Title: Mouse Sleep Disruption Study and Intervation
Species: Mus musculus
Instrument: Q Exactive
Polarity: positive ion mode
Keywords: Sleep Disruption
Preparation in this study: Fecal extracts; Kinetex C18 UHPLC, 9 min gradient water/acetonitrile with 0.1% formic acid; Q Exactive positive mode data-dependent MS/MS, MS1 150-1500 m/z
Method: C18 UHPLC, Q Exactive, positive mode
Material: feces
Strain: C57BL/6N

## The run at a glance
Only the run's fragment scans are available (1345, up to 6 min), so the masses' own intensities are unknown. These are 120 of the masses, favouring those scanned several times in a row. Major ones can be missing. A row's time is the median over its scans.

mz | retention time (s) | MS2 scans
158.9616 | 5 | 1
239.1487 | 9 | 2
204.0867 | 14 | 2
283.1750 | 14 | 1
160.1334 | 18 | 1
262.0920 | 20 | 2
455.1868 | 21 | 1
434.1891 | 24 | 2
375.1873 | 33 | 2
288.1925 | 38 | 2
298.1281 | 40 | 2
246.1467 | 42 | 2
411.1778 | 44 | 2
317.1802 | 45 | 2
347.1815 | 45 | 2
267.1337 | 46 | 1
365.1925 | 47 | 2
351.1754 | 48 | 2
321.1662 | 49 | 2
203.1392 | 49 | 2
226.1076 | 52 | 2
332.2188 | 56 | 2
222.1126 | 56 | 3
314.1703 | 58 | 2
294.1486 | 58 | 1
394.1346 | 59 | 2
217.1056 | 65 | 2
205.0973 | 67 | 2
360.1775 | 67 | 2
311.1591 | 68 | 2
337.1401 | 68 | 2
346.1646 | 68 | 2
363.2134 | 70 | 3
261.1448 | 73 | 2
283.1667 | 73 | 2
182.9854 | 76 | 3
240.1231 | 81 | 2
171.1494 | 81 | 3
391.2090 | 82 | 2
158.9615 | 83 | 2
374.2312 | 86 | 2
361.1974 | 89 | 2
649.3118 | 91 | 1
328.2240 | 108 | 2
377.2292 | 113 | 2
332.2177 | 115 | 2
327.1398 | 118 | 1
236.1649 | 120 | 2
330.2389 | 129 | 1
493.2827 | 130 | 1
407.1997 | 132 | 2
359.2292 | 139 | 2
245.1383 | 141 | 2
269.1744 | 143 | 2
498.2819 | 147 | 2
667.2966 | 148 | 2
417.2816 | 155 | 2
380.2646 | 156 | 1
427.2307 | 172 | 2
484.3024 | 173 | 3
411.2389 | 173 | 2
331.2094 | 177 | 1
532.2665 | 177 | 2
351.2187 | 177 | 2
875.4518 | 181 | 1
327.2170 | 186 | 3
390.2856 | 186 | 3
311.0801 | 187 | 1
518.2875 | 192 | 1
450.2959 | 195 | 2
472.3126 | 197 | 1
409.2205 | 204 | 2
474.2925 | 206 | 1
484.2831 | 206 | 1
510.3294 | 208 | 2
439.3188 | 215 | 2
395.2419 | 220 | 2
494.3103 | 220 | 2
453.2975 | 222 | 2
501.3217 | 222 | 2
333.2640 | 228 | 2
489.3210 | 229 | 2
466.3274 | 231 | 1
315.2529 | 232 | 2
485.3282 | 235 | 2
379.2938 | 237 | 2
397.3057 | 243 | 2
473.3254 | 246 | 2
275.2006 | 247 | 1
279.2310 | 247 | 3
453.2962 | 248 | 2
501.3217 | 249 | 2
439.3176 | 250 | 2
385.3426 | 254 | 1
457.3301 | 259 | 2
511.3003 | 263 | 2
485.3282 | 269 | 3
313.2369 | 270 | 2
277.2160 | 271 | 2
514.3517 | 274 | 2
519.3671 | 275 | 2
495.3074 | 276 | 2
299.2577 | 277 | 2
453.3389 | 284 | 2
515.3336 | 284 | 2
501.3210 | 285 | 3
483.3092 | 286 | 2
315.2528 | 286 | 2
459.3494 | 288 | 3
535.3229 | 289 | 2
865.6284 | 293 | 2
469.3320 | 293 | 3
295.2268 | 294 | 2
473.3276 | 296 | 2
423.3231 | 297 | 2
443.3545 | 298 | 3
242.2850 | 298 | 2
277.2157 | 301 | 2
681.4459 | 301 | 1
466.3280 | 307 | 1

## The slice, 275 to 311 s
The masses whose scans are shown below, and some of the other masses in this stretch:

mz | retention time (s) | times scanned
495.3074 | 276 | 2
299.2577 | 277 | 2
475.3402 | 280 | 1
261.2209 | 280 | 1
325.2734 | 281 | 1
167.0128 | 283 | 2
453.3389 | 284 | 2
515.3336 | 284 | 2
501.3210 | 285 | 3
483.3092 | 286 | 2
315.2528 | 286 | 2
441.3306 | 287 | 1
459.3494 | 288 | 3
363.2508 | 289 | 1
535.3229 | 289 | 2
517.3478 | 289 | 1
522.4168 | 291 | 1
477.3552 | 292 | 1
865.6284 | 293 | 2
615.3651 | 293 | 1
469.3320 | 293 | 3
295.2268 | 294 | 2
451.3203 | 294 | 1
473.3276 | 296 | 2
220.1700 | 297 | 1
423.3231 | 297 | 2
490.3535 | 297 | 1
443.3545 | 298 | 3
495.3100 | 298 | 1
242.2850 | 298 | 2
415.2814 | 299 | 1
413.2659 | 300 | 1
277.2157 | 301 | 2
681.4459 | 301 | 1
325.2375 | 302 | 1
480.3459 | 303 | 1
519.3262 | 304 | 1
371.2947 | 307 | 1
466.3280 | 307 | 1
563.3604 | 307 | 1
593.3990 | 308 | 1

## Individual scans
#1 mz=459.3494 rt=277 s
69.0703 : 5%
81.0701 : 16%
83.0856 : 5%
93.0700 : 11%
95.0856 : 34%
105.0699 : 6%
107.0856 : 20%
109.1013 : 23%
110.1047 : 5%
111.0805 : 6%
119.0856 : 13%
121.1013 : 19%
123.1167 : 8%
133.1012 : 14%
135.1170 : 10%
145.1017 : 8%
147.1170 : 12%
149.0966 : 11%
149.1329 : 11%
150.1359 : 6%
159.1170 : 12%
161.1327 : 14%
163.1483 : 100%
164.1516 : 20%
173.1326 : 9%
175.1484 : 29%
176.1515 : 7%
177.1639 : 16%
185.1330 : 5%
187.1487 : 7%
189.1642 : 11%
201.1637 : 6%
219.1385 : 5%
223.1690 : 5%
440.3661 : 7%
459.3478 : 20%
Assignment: Assigned product ions: 175.1484 C13H19+, 163.1483 C12H19+, 109.1013 C8H13+, 95.0856 C7H11+. Ion C29H47O4+, likely [M+H]+ of C29H46O4; structure open. Confidence 0.78. Likely class: Prenol lipids.

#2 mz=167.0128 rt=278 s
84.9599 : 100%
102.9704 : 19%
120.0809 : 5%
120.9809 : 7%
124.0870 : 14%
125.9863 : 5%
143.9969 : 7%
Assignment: Probably not a sample metabolite as such: calcium adduct ion, CaC5H7N2O2+. Confidence 0.86.

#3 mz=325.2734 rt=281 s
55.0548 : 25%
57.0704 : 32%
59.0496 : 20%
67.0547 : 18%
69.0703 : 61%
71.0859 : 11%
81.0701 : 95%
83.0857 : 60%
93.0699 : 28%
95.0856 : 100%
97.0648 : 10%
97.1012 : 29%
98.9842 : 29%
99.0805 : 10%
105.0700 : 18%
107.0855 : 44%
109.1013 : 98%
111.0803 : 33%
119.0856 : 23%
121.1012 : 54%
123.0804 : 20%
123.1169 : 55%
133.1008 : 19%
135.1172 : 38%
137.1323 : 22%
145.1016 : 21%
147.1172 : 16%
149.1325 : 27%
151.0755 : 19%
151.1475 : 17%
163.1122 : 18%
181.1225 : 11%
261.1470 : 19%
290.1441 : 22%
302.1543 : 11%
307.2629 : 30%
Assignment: Fragments: 109.1013 C8H13+, 95.0856 C7H11+, 81.0701 C6H9+, 69.0703 C5H9+. Ion formula C20H37O3+; adduct and structure open. Confidence 1.00.

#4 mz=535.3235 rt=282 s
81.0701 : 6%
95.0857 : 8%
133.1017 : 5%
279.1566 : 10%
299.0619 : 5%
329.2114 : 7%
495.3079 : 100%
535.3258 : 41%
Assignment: By mass alone: 95.0857 C7H11+, 81.0701 C6H9+.

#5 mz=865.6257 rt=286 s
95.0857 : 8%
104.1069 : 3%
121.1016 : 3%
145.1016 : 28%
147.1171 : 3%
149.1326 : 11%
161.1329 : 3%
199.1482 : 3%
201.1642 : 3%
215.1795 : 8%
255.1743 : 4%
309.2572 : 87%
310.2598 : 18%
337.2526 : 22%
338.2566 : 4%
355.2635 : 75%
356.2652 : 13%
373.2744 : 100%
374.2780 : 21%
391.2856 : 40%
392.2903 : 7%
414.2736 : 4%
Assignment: By mass alone: 149.1326 C11H17+, 145.1016 C11H13+, 95.0857 C7H11+.

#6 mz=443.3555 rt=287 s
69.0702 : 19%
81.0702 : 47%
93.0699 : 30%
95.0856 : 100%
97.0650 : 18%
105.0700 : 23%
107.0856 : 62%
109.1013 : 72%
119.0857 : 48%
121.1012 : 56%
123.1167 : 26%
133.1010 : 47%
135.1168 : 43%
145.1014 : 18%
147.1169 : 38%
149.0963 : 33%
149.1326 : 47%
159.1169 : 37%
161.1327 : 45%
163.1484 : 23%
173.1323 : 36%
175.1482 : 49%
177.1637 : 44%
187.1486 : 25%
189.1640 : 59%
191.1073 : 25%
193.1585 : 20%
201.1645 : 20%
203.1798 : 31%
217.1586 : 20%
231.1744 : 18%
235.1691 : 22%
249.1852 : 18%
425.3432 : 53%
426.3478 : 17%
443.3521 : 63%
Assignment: Ion C29H47O3+, likely [M+H]+ of C29H46O3; structure open. Confidence 0.81.
Ranked candidates for C29H46O3 [M+H]+: C=C(C)C1CCC2(C)CCC3(C)C(CCC4C5(C)C(O)OC(=O)C(C)(C)C5CCC43C)C12: 0.08; CC1(C)CCC23CCC4C5(C)CCC6C(C)(C)C(O)CCC6(C)C5CCC4(OC2=O)C3C1: 0.03; not listed: 0.89

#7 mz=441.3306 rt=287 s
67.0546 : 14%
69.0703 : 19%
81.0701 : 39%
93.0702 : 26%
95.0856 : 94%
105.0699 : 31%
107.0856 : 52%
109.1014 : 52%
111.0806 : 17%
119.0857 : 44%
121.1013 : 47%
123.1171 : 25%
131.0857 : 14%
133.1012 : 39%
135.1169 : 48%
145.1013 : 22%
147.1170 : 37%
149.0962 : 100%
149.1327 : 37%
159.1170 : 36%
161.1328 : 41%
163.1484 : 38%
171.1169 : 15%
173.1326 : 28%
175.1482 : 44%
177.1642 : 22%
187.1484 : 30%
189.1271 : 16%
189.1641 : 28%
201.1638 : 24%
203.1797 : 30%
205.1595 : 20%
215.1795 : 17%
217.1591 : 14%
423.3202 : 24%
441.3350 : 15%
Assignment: Ion formula C24H45N2O5+; adduct and structure open. This ion alone may not settle the call. Confidence 0.95.

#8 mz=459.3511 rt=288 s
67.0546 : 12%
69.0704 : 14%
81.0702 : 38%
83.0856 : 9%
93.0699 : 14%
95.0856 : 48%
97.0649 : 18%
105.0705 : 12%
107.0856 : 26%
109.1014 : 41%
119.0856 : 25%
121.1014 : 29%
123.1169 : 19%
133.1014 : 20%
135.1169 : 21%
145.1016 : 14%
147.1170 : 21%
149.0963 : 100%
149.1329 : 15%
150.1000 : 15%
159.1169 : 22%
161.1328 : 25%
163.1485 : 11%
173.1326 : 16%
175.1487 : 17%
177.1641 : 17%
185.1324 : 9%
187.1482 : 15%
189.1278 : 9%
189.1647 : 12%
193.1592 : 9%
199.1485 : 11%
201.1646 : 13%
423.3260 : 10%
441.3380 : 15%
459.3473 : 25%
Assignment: By mass alone: 119.0856 C9H11+, 109.1014 C8H13+, 107.0856 C8H11+, 95.0856 C7H11+, 81.0702 C6H9+. Candidate ion formulas, none certain: C26H51O4S+ 0.43.

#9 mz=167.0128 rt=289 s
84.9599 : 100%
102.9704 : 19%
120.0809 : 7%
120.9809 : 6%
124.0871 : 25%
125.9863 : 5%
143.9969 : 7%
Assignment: Probably not a sample metabolite as such: calcium adduct ion, CaC5H7N2O2+. Confidence 0.89.

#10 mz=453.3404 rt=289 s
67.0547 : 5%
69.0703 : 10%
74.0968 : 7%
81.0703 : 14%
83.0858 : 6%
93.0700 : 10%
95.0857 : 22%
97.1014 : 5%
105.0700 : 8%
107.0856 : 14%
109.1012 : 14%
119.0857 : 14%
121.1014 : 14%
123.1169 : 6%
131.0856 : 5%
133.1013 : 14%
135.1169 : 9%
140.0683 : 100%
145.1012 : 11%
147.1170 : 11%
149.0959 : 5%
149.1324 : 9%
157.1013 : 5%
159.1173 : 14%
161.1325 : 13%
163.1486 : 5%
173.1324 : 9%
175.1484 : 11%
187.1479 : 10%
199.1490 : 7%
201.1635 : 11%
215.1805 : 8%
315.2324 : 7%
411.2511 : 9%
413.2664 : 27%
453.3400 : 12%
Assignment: By mass alone: 159.1173 C12H15+, 109.1012 C8H13+, 107.0856 C8H11+, 95.0857 C7H11+, 81.0703 C6H9+.

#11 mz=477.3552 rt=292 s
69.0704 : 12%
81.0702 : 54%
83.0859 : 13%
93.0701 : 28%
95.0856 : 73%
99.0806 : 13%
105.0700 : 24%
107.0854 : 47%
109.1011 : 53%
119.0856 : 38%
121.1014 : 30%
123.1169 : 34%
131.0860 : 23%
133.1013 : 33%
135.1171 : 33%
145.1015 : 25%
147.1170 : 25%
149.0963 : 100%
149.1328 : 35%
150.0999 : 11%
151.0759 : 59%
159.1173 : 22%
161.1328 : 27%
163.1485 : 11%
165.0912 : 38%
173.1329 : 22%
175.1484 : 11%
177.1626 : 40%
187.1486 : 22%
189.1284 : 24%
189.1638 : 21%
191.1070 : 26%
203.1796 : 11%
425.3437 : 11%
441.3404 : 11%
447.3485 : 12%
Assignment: Fragment formulas: 149.0963 C10H13O+, 95.0856 C7H11+, 81.0702 C6H9+. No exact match. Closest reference: Methyl Deoxycholate, COC(=O)CCC(C)C1CCC2C3CCC4CC(O)CCC4(C)C3CC(O)C12C ([M+H]+ 407.3156), shifted by +70.0419 (+C4H6O). Likely C29H48O5, observed as [M+H]+. The formula is firmer than the structure.

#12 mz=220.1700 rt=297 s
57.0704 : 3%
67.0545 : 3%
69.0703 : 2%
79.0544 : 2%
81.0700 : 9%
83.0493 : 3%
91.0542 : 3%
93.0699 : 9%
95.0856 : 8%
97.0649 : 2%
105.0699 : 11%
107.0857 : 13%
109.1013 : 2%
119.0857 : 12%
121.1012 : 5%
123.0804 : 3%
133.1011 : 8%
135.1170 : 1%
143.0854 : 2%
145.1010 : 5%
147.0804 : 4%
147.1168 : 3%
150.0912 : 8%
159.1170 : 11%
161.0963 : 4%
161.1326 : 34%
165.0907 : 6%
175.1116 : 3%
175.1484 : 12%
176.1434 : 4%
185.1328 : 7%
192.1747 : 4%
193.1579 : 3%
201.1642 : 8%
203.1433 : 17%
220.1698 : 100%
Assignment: Fragments: 203.1433 C14H19O+, 161.1326 C12H17+, 107.0857 C8H11+. Ion formula C14H22NO+; adduct and structure open. Confidence 0.97.

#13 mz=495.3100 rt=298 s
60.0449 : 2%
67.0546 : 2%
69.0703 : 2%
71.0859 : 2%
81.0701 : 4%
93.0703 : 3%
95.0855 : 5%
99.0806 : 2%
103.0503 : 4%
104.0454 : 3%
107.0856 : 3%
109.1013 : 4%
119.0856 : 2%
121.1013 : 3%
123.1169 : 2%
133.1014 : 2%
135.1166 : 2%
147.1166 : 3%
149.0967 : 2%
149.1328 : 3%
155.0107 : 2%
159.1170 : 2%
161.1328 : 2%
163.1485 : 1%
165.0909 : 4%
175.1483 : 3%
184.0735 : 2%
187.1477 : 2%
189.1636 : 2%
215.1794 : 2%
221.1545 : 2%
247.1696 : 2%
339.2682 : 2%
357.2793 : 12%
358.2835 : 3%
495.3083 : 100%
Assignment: Best ion formula, uncertain: C29H44NaO5+. This ion alone may not settle the call. Confidence 0.80.

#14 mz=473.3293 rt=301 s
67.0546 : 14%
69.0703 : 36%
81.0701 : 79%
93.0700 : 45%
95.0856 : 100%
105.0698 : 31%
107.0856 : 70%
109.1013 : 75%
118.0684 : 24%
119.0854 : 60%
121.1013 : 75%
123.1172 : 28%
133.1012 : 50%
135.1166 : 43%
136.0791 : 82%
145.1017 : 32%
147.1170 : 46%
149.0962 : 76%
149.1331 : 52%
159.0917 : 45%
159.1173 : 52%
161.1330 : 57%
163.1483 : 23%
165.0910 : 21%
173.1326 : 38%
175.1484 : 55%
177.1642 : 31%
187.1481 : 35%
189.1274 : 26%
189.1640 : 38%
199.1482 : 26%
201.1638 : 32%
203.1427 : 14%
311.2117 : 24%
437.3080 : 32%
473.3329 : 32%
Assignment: Mass differences fit 2 H2O to 437.3080. Fragments: 95.0856 C7H11+, 81.0701 C6H9+. Ion C29H45O5+, likely [M+H]+ of C29H44O5; structure open. Confidence 0.82.

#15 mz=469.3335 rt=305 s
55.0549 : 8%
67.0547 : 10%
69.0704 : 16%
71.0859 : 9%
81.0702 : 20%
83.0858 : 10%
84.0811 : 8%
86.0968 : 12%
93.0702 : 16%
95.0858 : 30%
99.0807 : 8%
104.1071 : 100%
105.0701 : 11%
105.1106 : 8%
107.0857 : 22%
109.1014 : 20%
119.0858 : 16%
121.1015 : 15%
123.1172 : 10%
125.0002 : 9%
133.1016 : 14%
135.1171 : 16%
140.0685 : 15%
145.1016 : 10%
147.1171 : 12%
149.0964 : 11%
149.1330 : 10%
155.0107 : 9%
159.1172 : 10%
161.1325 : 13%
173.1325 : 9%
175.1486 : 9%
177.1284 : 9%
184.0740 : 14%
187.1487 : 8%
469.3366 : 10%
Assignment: By mass alone: 109.1014 C8H13+, 107.0857 C8H11+, 104.1071 C5H14NO+, 95.0858 C7H11+, 81.0702 C6H9+.

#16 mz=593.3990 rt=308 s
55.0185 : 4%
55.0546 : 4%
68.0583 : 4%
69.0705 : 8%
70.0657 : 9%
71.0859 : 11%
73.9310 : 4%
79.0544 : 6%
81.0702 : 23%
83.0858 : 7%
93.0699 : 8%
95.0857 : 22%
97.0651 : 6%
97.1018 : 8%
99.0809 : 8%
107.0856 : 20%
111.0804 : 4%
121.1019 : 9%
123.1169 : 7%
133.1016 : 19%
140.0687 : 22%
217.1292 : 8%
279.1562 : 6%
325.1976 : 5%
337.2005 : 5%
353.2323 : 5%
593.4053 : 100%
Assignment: By mass alone: 133.1016 C10H13+, 107.0856 C8H11+, 95.0857 C7H11+, 81.0702 C6H9+, 71.0859 C5H11+.

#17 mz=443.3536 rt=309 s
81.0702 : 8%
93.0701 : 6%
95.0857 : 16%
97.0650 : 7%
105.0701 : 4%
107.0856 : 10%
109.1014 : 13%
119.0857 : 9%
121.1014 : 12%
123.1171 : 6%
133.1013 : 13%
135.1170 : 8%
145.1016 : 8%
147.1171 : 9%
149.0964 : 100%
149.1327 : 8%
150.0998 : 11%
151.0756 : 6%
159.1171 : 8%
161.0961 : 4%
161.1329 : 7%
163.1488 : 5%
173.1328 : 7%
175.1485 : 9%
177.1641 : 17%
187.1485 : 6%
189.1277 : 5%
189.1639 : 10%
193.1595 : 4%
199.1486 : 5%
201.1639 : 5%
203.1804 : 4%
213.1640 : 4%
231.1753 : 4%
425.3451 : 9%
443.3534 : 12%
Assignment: Fragments: 177.1641 C13H21+, 149.0964 C10H13O+, 95.0857 C7H11+. Ion formula C29H47O3+; adduct and structure open. Confidence 1.00.

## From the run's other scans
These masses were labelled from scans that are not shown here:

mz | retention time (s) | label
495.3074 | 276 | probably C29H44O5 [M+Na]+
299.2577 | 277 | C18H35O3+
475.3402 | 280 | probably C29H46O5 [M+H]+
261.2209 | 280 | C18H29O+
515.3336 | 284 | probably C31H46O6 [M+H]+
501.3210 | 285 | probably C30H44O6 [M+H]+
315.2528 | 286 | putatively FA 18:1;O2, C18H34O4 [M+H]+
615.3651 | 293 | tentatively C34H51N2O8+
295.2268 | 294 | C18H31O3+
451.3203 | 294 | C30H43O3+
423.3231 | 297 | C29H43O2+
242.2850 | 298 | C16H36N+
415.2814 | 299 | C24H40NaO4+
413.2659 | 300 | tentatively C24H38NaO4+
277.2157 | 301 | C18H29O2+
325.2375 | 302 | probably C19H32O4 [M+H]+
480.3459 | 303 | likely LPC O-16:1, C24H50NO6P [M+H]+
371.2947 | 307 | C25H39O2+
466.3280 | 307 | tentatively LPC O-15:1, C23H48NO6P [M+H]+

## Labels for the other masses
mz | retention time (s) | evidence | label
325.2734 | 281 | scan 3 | C20H37O3+
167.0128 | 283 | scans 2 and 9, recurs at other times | probably a calcium adduct ion (perhaps background, or a peak's tail)
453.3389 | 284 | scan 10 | unknown
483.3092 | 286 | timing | probably [M+H-H2O]+ of the molecule that gives 501.3210 (C30H44O6)
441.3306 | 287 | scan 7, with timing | probably C24H45N2O5+, though it may just be [M+H-2H2O]+ of the molecule that gives 477.3552 (C29H48O5)
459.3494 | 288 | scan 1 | probably C29H46O4 [M+H]+
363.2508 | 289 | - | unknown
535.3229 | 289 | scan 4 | unknown
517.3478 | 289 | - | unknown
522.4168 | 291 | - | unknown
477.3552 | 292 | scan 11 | probably C29H48O5 [M+H]+
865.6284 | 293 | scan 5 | unknown
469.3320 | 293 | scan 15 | unknown
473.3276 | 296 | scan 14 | probably C29H44O5 [M+H]+
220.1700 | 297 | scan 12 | C14H22NO+
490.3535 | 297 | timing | probably [M+NH4]+ of the molecule that gives 473.3276 (C29H44O5)
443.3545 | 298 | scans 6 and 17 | probably C29H46O3 [M+H]+
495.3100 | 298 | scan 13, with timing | probably [M+Na]+ of the molecule that gives 473.3276 (C29H44O5)
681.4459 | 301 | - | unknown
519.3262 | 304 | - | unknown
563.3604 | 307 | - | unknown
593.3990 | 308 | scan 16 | unknown

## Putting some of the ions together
- At 285 s, 2 masses probably come from one molecule, C30H44O6: 501.3210 [M+H]+ and 483.3092 [M+H-H2O]+.
- At 296 s, 3 masses probably come from one molecule, C29H44O5: 473.3276 [M+H]+, 495.3100 [M+Na]+ and 490.3535 [M+NH4]+.